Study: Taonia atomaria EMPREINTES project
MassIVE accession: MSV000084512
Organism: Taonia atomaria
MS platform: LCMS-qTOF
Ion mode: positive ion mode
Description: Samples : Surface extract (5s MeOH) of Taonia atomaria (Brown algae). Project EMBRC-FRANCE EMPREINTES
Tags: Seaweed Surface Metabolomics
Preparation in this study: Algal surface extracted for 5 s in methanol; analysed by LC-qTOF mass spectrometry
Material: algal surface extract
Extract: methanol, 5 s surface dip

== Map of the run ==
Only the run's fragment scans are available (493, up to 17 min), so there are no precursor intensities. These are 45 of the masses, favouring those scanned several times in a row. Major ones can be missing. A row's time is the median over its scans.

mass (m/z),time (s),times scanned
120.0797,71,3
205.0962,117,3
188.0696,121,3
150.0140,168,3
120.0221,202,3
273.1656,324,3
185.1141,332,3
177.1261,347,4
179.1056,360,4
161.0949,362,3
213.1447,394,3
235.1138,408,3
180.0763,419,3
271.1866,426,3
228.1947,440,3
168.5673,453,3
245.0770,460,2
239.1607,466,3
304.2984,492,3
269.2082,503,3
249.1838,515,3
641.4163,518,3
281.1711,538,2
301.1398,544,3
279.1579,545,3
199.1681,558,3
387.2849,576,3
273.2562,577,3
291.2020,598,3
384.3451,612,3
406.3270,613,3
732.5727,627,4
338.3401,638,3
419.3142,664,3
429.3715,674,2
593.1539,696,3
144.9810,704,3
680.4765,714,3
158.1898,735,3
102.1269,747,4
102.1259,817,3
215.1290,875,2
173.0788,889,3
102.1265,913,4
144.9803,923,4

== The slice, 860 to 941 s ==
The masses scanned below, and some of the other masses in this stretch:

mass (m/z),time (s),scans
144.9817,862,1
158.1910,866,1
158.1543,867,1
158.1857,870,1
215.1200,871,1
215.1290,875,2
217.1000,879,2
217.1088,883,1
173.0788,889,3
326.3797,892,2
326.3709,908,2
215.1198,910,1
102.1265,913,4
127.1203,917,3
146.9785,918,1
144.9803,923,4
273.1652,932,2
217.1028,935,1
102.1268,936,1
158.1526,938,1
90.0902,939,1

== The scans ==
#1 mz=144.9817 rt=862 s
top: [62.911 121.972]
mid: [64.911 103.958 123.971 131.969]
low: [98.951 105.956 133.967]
Likely inorganic or metal-containing ion.

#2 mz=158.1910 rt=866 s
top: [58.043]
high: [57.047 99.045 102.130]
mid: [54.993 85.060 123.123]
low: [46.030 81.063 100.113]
Precursor loses C4H8 to 102.130.

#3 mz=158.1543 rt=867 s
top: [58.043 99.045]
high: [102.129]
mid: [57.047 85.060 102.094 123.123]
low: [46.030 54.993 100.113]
Precursor loses C4H8 to 102.094. By mass alone: 100.113 C6H14N+.

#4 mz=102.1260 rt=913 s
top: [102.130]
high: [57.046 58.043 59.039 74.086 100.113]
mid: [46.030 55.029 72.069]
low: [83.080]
Unknown.

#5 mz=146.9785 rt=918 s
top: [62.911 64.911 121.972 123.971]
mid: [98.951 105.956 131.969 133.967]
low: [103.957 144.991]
Likely inorganic or metal-containing ion.

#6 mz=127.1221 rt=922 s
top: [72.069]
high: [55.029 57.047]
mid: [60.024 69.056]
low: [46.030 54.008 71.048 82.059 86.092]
Ion C7H15N2+, likely [M+H]+ of C7H14N2; structure open.
Peak assignments: 55.029 = C2H3N2+ loss of C5H12

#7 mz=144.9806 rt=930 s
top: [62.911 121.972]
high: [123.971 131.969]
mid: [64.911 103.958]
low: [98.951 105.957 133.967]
Likely inorganic or metal-containing ion.

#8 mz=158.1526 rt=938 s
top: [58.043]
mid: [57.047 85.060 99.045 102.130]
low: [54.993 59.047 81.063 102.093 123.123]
Ion formula C9H20NO+; adduct and structure open. A better scan would help confirm this.

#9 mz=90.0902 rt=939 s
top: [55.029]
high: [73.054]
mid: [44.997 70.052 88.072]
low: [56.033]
Best ion formula, uncertain: C4H12NO+. A better scan would help confirm this. Some main peaks are unassigned, so the spectrum may be mixed.

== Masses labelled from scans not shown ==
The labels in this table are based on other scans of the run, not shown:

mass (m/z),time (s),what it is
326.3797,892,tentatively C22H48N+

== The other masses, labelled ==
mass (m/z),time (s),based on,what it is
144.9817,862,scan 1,probably an inorganic or metal-containing ion
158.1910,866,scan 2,no label
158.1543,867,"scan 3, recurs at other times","no label (perhaps background, or a peak's tail)"
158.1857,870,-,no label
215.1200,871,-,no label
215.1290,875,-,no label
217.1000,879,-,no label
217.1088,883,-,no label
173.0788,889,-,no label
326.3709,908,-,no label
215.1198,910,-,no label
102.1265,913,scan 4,no label
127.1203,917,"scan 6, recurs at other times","probably C7H14N2 [M+H]+ (perhaps background, or a peak's tail)"
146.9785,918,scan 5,probably an inorganic or metal-containing ion
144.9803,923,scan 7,probably an inorganic or metal-containing ion
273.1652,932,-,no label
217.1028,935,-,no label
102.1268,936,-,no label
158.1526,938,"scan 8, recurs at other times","probably C9H20NO+ (perhaps background, or a peak's tail)"
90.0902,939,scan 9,tentatively C4H12NO+ (the spectrum may be mixed)